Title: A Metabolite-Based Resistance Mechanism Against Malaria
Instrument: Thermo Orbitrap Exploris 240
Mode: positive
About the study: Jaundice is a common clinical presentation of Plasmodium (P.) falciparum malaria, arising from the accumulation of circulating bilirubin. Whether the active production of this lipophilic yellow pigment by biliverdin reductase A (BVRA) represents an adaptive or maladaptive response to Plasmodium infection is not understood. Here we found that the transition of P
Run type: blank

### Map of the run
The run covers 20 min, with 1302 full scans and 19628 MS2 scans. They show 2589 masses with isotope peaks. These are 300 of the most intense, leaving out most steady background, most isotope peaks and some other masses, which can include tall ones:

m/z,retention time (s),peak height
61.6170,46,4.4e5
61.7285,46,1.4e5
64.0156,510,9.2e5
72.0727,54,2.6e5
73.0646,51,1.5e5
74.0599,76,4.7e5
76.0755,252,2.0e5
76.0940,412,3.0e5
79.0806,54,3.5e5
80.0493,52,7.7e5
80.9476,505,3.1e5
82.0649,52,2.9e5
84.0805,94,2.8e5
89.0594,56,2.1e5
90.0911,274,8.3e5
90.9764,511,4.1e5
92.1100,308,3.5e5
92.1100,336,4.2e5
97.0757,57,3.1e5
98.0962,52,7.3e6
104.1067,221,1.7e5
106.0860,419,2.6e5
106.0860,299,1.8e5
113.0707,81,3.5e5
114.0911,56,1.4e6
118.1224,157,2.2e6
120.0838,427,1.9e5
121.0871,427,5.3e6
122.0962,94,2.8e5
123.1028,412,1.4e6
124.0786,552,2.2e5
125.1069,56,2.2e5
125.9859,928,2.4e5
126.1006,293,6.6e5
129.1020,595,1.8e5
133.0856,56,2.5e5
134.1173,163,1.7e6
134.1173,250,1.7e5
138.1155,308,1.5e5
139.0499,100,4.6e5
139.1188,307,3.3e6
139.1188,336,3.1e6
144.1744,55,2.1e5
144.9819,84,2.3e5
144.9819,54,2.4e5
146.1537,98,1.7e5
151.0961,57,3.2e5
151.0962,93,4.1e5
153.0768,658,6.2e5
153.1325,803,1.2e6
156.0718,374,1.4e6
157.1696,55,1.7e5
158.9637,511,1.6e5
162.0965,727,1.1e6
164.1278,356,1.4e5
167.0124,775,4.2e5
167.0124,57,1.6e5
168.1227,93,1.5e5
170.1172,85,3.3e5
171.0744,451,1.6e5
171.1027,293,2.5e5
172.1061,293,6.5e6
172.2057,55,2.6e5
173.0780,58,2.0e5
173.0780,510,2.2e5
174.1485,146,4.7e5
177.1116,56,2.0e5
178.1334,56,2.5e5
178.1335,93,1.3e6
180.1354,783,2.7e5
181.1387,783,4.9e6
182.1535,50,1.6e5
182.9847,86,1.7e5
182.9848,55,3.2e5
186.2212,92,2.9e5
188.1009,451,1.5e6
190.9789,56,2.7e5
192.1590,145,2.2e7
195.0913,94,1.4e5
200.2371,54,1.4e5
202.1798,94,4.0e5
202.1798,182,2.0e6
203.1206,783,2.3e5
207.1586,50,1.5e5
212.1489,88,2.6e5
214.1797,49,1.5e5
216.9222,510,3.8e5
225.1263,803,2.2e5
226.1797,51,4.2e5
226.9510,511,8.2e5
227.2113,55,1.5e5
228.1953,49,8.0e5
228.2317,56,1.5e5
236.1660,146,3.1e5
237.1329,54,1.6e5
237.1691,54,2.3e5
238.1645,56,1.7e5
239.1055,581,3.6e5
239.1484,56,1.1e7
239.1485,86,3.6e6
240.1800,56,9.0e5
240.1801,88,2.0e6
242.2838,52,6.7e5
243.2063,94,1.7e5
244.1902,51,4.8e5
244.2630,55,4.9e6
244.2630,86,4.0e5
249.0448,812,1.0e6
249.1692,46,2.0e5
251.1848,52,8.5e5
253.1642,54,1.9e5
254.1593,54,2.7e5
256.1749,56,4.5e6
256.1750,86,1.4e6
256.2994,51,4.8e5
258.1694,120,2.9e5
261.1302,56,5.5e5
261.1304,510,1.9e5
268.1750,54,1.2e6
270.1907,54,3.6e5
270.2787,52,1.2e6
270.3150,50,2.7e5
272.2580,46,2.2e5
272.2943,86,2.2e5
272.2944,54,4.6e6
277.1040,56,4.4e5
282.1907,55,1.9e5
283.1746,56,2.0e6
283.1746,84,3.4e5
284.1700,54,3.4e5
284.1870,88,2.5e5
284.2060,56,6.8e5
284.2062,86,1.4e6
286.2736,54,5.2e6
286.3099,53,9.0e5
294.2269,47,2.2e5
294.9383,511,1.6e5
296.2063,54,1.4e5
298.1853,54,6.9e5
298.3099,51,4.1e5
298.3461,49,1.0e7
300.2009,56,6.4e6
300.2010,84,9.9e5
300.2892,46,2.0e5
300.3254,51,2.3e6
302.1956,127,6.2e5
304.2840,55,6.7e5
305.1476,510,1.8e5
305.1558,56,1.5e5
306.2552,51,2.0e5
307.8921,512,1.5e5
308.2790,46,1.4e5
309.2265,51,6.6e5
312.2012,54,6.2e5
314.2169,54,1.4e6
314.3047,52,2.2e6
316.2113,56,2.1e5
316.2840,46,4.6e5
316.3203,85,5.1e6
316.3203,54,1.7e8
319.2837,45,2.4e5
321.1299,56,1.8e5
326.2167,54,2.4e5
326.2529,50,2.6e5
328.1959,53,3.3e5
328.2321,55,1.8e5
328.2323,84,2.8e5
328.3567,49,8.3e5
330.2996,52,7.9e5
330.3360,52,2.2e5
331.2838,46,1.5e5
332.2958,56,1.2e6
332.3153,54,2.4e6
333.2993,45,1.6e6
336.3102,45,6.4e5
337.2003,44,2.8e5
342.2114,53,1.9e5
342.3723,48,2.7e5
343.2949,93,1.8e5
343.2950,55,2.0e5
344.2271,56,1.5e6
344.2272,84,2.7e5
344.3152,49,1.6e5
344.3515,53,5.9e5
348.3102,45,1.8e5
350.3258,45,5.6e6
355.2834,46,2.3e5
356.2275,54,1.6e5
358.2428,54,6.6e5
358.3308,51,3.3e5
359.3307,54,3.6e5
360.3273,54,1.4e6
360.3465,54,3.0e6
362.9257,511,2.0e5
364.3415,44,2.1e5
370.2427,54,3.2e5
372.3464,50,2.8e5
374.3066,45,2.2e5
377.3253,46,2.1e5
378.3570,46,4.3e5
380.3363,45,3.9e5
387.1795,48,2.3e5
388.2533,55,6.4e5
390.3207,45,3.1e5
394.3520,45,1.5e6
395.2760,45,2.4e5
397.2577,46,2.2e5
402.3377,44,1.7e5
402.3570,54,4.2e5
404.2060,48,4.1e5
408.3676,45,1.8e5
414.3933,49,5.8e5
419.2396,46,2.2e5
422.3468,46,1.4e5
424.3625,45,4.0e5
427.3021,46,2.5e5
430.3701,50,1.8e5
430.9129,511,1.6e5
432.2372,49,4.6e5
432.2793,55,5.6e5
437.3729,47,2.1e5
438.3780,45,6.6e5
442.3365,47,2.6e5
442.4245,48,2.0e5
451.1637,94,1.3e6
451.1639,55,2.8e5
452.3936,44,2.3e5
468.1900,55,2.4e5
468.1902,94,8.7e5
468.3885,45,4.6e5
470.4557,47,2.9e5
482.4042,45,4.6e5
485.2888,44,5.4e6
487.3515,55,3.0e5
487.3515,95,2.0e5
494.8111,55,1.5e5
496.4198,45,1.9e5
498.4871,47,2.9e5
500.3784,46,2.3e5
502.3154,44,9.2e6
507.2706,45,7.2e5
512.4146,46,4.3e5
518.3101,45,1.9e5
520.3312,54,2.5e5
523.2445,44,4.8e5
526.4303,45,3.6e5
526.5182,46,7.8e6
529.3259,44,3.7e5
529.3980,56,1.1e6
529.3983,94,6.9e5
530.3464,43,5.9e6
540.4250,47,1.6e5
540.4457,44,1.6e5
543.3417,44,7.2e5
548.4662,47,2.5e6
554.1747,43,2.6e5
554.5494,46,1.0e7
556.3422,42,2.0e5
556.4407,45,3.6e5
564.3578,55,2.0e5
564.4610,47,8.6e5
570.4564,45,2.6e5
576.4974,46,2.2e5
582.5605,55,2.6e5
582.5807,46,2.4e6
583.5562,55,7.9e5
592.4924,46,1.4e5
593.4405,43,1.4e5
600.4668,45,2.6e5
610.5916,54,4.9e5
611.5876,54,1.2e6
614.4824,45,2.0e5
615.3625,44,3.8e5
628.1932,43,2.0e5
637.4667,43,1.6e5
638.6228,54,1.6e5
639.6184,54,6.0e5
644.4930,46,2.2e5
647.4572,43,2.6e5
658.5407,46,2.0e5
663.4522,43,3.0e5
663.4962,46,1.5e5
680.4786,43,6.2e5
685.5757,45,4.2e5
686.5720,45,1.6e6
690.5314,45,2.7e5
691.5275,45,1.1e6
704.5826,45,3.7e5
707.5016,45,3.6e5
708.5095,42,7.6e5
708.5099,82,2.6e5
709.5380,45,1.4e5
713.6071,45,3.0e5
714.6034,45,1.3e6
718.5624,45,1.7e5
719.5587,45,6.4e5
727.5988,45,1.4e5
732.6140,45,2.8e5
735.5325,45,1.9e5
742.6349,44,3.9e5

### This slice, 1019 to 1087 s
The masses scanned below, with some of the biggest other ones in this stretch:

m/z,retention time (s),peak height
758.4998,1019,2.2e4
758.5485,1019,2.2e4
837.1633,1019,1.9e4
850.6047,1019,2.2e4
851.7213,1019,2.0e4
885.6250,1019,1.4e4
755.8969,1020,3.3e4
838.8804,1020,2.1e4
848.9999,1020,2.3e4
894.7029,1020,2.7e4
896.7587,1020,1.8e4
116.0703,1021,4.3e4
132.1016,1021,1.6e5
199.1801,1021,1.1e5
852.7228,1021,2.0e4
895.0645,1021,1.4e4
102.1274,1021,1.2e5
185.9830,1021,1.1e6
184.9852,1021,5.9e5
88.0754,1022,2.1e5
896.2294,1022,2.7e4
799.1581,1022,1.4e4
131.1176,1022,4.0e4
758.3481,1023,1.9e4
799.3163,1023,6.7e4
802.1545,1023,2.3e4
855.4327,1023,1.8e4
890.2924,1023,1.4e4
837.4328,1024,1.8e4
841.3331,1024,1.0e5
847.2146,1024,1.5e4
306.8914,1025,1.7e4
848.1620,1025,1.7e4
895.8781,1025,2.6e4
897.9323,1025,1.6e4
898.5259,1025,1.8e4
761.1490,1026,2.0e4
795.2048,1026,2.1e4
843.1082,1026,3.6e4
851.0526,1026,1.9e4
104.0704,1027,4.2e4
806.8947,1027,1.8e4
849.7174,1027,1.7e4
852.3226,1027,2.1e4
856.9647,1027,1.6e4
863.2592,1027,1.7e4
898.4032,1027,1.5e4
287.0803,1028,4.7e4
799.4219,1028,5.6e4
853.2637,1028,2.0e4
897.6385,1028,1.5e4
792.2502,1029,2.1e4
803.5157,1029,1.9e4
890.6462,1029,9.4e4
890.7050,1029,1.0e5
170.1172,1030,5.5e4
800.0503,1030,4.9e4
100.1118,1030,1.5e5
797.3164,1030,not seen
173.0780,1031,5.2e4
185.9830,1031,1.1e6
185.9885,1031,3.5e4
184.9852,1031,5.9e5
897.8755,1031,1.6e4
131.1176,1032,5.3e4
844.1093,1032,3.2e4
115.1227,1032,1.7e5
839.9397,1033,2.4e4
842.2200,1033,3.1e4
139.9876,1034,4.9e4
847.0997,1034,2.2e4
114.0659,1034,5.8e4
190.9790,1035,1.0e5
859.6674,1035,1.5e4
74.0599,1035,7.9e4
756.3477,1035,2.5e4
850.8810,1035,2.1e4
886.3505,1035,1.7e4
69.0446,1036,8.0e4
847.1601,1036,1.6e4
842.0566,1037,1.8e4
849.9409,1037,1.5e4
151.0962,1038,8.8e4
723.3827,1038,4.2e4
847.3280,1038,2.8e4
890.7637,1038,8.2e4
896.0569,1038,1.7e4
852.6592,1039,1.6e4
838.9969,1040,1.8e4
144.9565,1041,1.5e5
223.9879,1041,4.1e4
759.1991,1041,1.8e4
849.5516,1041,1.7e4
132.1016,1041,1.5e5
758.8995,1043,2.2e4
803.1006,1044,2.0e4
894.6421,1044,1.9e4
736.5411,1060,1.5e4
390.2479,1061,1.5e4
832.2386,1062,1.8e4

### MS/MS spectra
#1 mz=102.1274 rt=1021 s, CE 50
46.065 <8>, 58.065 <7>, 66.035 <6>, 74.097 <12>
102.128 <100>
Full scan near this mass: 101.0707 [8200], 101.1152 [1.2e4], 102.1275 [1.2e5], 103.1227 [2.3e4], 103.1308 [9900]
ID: C6H16N+; most likely C6H15N as [M+H]+. No structure assigned. Estimated probability 0.81. Likely class: Organonitrogen compounds.
Annotated peaks: 102.128 = C6H16N+ (precursor) | 74.097 = C4H12N+ (loss of C2H4) | 58.065 = C3H8N+ (loss of C3H8) | 46.065 = C2H8N+ (loss of C4H8)
Chance of each structure for C6H15N [M+H]+: Triethylamine, CCN(CC)CC, p=0.30 | hexylamine, CCCCCCN, p=0.10 | something else, p=0.60

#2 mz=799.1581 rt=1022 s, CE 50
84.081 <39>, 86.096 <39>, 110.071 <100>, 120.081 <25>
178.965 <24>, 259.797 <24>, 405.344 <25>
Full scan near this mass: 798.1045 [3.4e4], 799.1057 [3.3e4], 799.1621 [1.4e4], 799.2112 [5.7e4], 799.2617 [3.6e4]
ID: No formula scored well. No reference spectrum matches. The spectrum may be mixed.

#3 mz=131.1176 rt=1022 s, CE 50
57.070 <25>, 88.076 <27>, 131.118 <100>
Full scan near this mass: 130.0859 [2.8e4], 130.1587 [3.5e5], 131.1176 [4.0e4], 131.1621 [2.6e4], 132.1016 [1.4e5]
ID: C6H15N2O+; most likely C6H14N2O as [M+H]+. No structure assigned. Estimated probability 0.85.
Annotated peaks: 131.118 = C6H15N2O+ (precursor) | 88.076 = C4H10NO+ (loss of C2H5N) | 57.070 = C4H9+ (loss of C2H6N2O)

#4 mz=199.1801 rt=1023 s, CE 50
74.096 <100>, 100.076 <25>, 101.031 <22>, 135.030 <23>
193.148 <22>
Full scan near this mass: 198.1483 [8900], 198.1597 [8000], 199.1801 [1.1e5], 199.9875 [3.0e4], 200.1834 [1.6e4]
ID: C11H23N2O+; most likely C11H22N2O as [M+H]+. No structure assigned. Estimated probability 0.71.
Annotated peaks: 100.076 = C5H10NO+ (loss of C6H13N) | 74.096 = C4H12N+
Chance of each structure for C11H22N2O [M+H]+: 3-cyclohexyl-1,1-diethylurea, CCN(CC)C(=O)NC1CCCCC1, p=0.26 | something else, p=0.74

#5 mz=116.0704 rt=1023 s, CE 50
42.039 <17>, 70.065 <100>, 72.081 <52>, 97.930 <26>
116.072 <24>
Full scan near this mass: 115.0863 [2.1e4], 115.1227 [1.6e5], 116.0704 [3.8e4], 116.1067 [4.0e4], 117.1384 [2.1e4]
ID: C5H10NO2+; most likely C5H9NO2 as [M+H]+. No structure assigned. Estimated probability 0.80. Likely class: Carboxylic acids and derivatives. The spectrum may be mixed.
Annotated peaks: 72.081 = C4H10N+ (loss of CO2) | 70.065 = C4H8N+ (loss of CH2O2)
Chance of each structure for C5H9NO2 [M+H]+: Proline, O=C(O)C1CCCN1, p=0.26 | 3-amino-4,4-dimethyloxetan-2-one, CC1(C)OC(=O)C1N, p=0.04 | something else, p=0.70

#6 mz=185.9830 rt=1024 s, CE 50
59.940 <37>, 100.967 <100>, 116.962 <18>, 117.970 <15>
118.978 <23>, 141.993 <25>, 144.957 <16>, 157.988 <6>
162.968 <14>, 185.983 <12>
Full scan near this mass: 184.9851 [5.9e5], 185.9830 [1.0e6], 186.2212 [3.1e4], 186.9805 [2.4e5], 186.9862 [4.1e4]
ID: Likely inorganic or metal-containing ion. Estimated probability 0.80.

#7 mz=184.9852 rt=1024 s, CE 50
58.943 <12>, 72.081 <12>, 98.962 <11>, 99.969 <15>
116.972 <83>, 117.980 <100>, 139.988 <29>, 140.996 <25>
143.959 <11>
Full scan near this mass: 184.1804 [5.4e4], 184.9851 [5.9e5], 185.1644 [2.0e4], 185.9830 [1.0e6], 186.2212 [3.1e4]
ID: Likely inorganic or metal-containing ion. Estimated probability 0.80.

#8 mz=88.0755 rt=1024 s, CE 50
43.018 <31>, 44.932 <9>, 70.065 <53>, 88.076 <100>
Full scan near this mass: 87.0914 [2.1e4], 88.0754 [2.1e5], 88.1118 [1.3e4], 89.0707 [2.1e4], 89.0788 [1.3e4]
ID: C4H10NO+; most likely C4H9NO as [M+H]+. No structure assigned. Estimated probability 0.74.
Annotated peaks: 88.076 = C4H10NO+ (precursor) | 70.065 = C4H8N+ (loss of H2O) | 43.018 = C2H3O+ (loss of C2H7N)
Chance of each structure for C4H9NO [M+H]+: 2-(1-Aziridinyl)ethanol, OCCN1CC1, p=0.13 | 3-aminobut-3-en-2-ol, C=C(N)C(C)O, p=0.06 | (1-methylaziridin-2-yl)methanol, CN1CC1CO, p=0.04 | something else, p=0.77

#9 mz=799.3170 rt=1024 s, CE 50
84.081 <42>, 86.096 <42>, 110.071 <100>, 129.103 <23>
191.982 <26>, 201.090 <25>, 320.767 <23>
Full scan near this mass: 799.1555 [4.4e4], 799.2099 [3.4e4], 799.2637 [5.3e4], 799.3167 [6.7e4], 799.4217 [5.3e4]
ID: No formula scored well. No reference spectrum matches. The spectrum may be mixed.

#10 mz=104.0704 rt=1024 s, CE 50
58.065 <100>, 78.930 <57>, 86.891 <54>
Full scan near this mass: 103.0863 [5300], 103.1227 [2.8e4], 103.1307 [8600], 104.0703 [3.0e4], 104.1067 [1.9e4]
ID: C4H10NO2+; most likely C4H9NO2 as [M+H]+. No structure assigned.

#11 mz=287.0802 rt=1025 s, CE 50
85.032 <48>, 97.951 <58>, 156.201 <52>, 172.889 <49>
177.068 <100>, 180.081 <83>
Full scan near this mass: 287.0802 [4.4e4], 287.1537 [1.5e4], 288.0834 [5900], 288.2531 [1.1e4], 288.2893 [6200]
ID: Best ion formula, uncertain: C9H21O6P2+. This scan alone may not settle the call.

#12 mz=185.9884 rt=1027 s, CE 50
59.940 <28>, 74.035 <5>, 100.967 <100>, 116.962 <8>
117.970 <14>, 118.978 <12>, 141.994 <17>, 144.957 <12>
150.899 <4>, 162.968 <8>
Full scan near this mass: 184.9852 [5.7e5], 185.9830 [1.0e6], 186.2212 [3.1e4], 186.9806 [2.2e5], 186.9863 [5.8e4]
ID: Likely inorganic or metal-containing ion. Estimated probability 0.80. The spectrum may be mixed.

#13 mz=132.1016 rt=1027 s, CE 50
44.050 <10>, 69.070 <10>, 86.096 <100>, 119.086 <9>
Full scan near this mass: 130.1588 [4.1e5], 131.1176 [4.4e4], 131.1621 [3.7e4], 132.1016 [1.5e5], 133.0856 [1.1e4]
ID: [M+H]+ of C6H13NO2; probably Leucine, CC(C)CC(N)C(=O)O or a near isomer. Estimated probability 0.82.
Annotated peaks: 86.096 = C5H12N+ (loss of CH2O2) | 69.070 = C5H9+ (loss of CH5NO2) | 44.050 = C2H6N+ (loss of C4H8O2)

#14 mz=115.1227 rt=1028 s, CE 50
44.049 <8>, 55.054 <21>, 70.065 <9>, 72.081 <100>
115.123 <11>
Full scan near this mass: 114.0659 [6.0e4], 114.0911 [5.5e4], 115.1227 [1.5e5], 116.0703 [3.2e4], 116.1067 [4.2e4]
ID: C6H15N2+; most likely C6H14N2 as [M+H]+. No structure assigned. Estimated probability 0.74.
Annotated peaks: 115.123 = C6H15N2+ (precursor) | 72.081 = C4H10N+ (loss of C2H5N) | 70.065 = C4H8N+ (loss of C2H7N) | 55.054 = C4H7+ (loss of C2H8N2) | 44.049 = C2H6N+ (loss of C4H9N)
Chance of each structure for C6H14N2 [M+H]+: 2,4,5-trimethylimidazolidine, CC1NC(C)C(C)N1, p=0.05 | 2-methyl-1,3-diazepane, CC1NCCCCN1, p=0.04 | N'-ethenylbutane-1,4-diamine, C=CNCCCCN, p=0.04 | 2-(aziridin-1-yl)-2-methylpropan-1-amine, CC(C)(CN)N1CC1, p=0.03 | something else, p=0.84

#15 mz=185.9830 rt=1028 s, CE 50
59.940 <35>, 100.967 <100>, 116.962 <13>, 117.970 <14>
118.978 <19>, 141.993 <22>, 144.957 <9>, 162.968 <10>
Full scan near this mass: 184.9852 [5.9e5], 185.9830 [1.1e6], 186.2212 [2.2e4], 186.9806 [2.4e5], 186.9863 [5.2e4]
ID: Likely inorganic or metal-containing ion. Estimated probability 0.80.

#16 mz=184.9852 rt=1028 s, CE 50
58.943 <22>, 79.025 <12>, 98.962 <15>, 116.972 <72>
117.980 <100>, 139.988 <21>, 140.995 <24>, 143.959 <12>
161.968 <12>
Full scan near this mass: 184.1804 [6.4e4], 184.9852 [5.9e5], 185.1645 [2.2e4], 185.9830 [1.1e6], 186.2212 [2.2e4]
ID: Likely inorganic or metal-containing ion. Estimated probability 0.80.

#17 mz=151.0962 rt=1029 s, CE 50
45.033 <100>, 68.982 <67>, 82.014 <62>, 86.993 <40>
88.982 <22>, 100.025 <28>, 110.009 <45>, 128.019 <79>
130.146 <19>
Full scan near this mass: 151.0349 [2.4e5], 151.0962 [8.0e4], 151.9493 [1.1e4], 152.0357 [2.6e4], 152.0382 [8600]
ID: [M+H]+ of C6H14O4, probably Triethylene glycol, OCCOCCOCCO. Some main peaks are unassigned, so the spectrum may be mixed. The spectrum may be mixed.

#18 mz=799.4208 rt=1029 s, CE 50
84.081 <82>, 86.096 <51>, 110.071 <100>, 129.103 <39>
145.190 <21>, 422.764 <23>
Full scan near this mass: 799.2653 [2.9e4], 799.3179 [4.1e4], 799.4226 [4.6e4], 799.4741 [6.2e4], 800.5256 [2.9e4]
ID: No formula scored well. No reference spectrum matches. The spectrum may be mixed.

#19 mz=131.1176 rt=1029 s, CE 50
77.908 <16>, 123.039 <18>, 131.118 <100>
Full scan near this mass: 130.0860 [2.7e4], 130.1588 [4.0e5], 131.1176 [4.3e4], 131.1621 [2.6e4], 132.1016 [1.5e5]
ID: Composition C6H15N2O+; not identified further. This scan alone may not settle the call.

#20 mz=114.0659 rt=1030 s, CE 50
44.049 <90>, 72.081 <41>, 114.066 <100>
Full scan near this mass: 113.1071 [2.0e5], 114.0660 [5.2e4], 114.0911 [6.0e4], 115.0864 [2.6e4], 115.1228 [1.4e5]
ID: C4H8N3O+; most likely C4H7N3O as [M+H]+. No structure assigned. This scan alone may not settle the call. Estimated probability 0.80. The spectrum may be mixed.
Annotated peaks: 114.066 = C4H8N3O+ (precursor) | 44.049 = C2H6N+ (loss of C2H2N2O)
Chance of each structure for C4H7N3O [M+H]+: Creatinine, CN1CC(=O)NC1=N, p=0.23 | something else, p=0.77

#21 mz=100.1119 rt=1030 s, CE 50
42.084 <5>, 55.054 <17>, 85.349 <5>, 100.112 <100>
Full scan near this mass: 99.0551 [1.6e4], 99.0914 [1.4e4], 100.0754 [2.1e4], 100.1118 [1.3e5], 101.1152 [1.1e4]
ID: Composition C6H14N+; not identified further. This scan alone may not settle the call. Estimated probability 0.98.
Annotated peaks: 100.112 = C6H14N+ (precursor) | 55.054 = C4H7+ (loss of C2H7N)

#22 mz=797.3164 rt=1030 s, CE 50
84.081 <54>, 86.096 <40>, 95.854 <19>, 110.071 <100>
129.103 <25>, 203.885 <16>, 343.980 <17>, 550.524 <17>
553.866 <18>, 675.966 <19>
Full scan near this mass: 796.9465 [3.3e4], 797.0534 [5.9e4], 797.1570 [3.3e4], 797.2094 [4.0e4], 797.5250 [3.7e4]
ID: No formula scored well. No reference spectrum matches.

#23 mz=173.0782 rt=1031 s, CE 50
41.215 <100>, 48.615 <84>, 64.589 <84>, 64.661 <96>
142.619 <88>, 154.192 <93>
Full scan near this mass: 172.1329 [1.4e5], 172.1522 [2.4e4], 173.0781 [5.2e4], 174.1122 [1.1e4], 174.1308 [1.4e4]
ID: Composition C6H14NaO4+; not identified further. This ion alone may not settle the call. Some main peaks are unassigned, so the spectrum may be mixed.

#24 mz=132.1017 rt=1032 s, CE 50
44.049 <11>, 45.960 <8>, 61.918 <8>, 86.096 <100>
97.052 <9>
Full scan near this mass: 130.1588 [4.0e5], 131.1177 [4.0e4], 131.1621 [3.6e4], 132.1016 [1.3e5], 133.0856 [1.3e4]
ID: C6H14NO2+; most likely C6H13NO2 as [M+H]+. No structure assigned. Estimated probability 0.93. Likely class: Carboxylic acids and derivatives.
Annotated peaks: 86.096 = C5H12N+ (loss of CH2O2) | 44.049 = C2H6N+ (loss of C4H8O2)
Chance of each structure for C6H13NO2 [M+H]+: Leucine, CC(C)CC(N)C(=O)O, p=0.26 | something else, p=0.74

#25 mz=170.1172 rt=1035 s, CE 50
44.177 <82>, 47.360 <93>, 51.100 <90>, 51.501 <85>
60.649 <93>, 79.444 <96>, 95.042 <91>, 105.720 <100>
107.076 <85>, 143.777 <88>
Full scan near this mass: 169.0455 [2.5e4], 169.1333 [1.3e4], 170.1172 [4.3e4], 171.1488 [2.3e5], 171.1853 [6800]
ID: Best ion formula, uncertain: C9H16NO2+. Some main peaks are unassigned, so the spectrum may be mixed.

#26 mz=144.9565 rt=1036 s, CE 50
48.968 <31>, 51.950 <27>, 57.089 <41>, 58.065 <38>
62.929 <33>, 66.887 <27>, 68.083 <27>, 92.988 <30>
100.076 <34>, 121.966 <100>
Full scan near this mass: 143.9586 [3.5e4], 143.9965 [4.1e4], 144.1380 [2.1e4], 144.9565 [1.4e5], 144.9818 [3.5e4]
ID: Likely inorganic or metal-containing ion. Estimated probability 0.80.

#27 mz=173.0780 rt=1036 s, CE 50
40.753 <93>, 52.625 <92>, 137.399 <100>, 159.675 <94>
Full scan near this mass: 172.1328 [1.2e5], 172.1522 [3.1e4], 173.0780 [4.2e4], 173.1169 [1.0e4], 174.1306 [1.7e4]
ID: Composition C6H14NaO4+; not identified further. This ion alone may not settle the call. Some main peaks are unassigned, so the spectrum may be mixed. The spectrum may be mixed.

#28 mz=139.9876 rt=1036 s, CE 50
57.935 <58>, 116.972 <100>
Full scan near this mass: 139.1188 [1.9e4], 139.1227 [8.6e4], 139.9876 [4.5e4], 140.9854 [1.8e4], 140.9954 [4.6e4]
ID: Likely inorganic or metal-containing ion. This scan alone may not settle the call. Estimated probability 0.78.

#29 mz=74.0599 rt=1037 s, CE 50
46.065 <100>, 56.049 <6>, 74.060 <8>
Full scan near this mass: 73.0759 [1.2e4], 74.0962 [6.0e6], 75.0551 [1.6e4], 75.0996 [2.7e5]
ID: Tentatively Dimethylformamide, CN(C)C=O (C3H7NO, [M+H]+). Estimated probability 0.53. The spectrum may be mixed.
Annotated peaks: 74.060 = C3H8NO+ (precursor) | 56.049 = C3H6N+ (loss of H2O) | 46.065 = C2H8N+ (loss of CO)
Chance of each structure for C3H7NO [M+H]+: Dimethylformamide, CN(C)C=O, p=0.53 | N-Methylacetamide, CNC(C)=O, p=0.13 | Aminoacetone, CC(=O)CN, p=0.04 | Propanamide, CCC(N)=O, p=0.03 | something else, p=0.27

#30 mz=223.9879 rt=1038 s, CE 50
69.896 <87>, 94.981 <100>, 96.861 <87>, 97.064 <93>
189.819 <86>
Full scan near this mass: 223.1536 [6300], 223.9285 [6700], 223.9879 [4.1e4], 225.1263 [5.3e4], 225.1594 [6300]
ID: Likely inorganic or metal-containing ion. Estimated probability 0.65.

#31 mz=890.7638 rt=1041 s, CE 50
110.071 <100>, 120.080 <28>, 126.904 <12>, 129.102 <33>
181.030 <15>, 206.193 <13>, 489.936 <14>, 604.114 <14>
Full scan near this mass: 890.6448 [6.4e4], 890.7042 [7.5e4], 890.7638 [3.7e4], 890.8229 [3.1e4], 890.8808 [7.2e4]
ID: No formula scored well. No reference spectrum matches. The spectrum may be mixed.

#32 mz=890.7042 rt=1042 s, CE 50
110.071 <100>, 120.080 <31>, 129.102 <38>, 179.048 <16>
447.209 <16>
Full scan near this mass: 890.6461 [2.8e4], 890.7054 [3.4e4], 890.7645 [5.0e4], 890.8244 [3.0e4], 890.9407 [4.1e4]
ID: No formula scored well. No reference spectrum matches. The spectrum may be mixed.

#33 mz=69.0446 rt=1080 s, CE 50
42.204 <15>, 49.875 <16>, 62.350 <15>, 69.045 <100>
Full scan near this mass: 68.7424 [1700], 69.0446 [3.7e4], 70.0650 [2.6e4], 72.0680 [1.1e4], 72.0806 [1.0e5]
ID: Composition C3H5N2+; not identified further. Possibly formed in the source.

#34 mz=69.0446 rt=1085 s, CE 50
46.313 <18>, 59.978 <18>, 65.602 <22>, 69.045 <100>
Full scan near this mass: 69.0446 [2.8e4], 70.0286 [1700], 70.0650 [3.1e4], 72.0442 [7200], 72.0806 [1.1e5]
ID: Best ion formula, uncertain: C3H5N2+. Possibly formed in the source.

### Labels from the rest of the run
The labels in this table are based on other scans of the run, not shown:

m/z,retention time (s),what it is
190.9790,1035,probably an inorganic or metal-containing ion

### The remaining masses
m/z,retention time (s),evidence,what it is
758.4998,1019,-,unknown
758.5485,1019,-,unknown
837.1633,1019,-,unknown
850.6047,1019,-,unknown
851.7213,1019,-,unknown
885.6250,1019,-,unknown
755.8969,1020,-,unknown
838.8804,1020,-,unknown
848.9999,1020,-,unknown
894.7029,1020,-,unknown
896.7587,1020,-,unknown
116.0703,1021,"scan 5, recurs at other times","probably C5H9NO2 [M+H]+ (the spectrum may be mixed) (perhaps background, or a peak's tail)"
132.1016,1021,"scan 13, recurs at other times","likely Leucine or an isomer, C6H13NO2 [M+H]+ (perhaps background, or a peak's tail)"
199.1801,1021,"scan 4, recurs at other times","probably C11H22N2O [M+H]+ (perhaps background, or a peak's tail)"
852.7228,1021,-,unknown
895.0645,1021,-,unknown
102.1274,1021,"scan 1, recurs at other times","probably C6H15N [M+H]+ (perhaps background, or a peak's tail)"
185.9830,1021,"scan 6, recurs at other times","probably an inorganic or metal-containing ion (perhaps background, or a peak's tail)"
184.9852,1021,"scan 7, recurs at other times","probably an inorganic or metal-containing ion (perhaps background, or a peak's tail)"
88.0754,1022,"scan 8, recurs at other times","probably C4H9NO [M+H]+ (perhaps background, or a peak's tail)"
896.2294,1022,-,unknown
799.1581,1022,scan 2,unknown
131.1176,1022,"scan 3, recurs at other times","probably C6H14N2O [M+H]+ (perhaps background, or a peak's tail)"
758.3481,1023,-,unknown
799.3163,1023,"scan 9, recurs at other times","unknown (perhaps background, or a peak's tail)"
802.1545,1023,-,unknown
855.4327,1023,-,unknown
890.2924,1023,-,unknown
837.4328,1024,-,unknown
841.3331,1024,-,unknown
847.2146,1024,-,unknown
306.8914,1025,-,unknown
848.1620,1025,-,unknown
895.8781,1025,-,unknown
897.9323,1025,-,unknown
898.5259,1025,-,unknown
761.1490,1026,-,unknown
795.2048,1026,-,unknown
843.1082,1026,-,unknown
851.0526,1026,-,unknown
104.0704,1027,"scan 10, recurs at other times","probably C4H9NO2 [M+H]+ (perhaps background, or a peak's tail)"
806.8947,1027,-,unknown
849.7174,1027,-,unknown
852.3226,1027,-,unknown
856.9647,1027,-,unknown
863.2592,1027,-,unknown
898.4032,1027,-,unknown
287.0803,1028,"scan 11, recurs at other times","tentatively C9H21O6P2+ (perhaps background, or a peak's tail)"
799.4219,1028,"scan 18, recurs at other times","unknown (perhaps background, or a peak's tail)"
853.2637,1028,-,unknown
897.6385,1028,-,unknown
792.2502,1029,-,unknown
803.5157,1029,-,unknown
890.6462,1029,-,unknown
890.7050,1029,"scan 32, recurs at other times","unknown (perhaps background, or a peak's tail)"
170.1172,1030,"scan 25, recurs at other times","tentatively C9H16NO2+ (the spectrum may be mixed) (perhaps background, or a peak's tail)"
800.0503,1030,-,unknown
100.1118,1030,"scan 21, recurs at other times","probably C6H14N+ (perhaps background, or a peak's tail)"
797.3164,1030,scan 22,unknown
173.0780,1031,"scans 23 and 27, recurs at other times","probably C6H14NaO4+ (the spectrum may be mixed) (perhaps background, or a peak's tail)"
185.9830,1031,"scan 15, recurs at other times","probably an inorganic or metal-containing ion (perhaps background, or a peak's tail)"
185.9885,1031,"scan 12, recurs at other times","probably an inorganic or metal-containing ion (perhaps background, or a peak's tail)"
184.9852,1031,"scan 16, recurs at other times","probably an inorganic or metal-containing ion (perhaps background, or a peak's tail)"
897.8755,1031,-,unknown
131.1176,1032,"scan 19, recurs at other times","probably C6H15N2O+ (perhaps background, or a peak's tail)"
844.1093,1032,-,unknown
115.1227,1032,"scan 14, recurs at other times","probably C6H14N2 [M+H]+ (perhaps background, or a peak's tail)"
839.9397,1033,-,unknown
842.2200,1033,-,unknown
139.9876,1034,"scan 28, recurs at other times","probably an inorganic or metal-containing ion (perhaps background, or a peak's tail)"
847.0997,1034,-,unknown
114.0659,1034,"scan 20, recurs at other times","probably C4H7N3O [M+H]+ (the spectrum may be mixed) (perhaps background, or a peak's tail)"
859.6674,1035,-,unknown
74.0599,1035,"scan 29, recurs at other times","tentatively Dimethylformamide, C3H7NO [M+H]+ (the spectrum may be mixed), usually a lab contaminant (perhaps background, or a peak's tail)"
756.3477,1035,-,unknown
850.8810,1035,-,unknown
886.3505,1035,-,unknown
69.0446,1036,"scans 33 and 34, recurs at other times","probably C3H5N2+ (perhaps background, or a peak's tail)"
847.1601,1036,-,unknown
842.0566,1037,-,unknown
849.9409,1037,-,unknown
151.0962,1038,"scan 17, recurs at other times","likely Triethylene glycol, C6H14O4 [M+H]+ (the spectrum may be mixed), usually a lab contaminant (perhaps background, or a peak's tail)"
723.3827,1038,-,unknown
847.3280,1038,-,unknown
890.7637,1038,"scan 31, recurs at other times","unknown (perhaps background, or a peak's tail)"
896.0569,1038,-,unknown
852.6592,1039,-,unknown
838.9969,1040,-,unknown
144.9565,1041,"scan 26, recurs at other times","probably an inorganic or metal-containing ion (perhaps background, or a peak's tail)"
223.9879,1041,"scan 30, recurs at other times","probably an inorganic or metal-containing ion (perhaps background, or a peak's tail)"
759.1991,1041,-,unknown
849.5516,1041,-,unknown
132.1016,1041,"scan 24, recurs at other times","probably C6H13NO2 [M+H]+ (perhaps background, or a peak's tail)"
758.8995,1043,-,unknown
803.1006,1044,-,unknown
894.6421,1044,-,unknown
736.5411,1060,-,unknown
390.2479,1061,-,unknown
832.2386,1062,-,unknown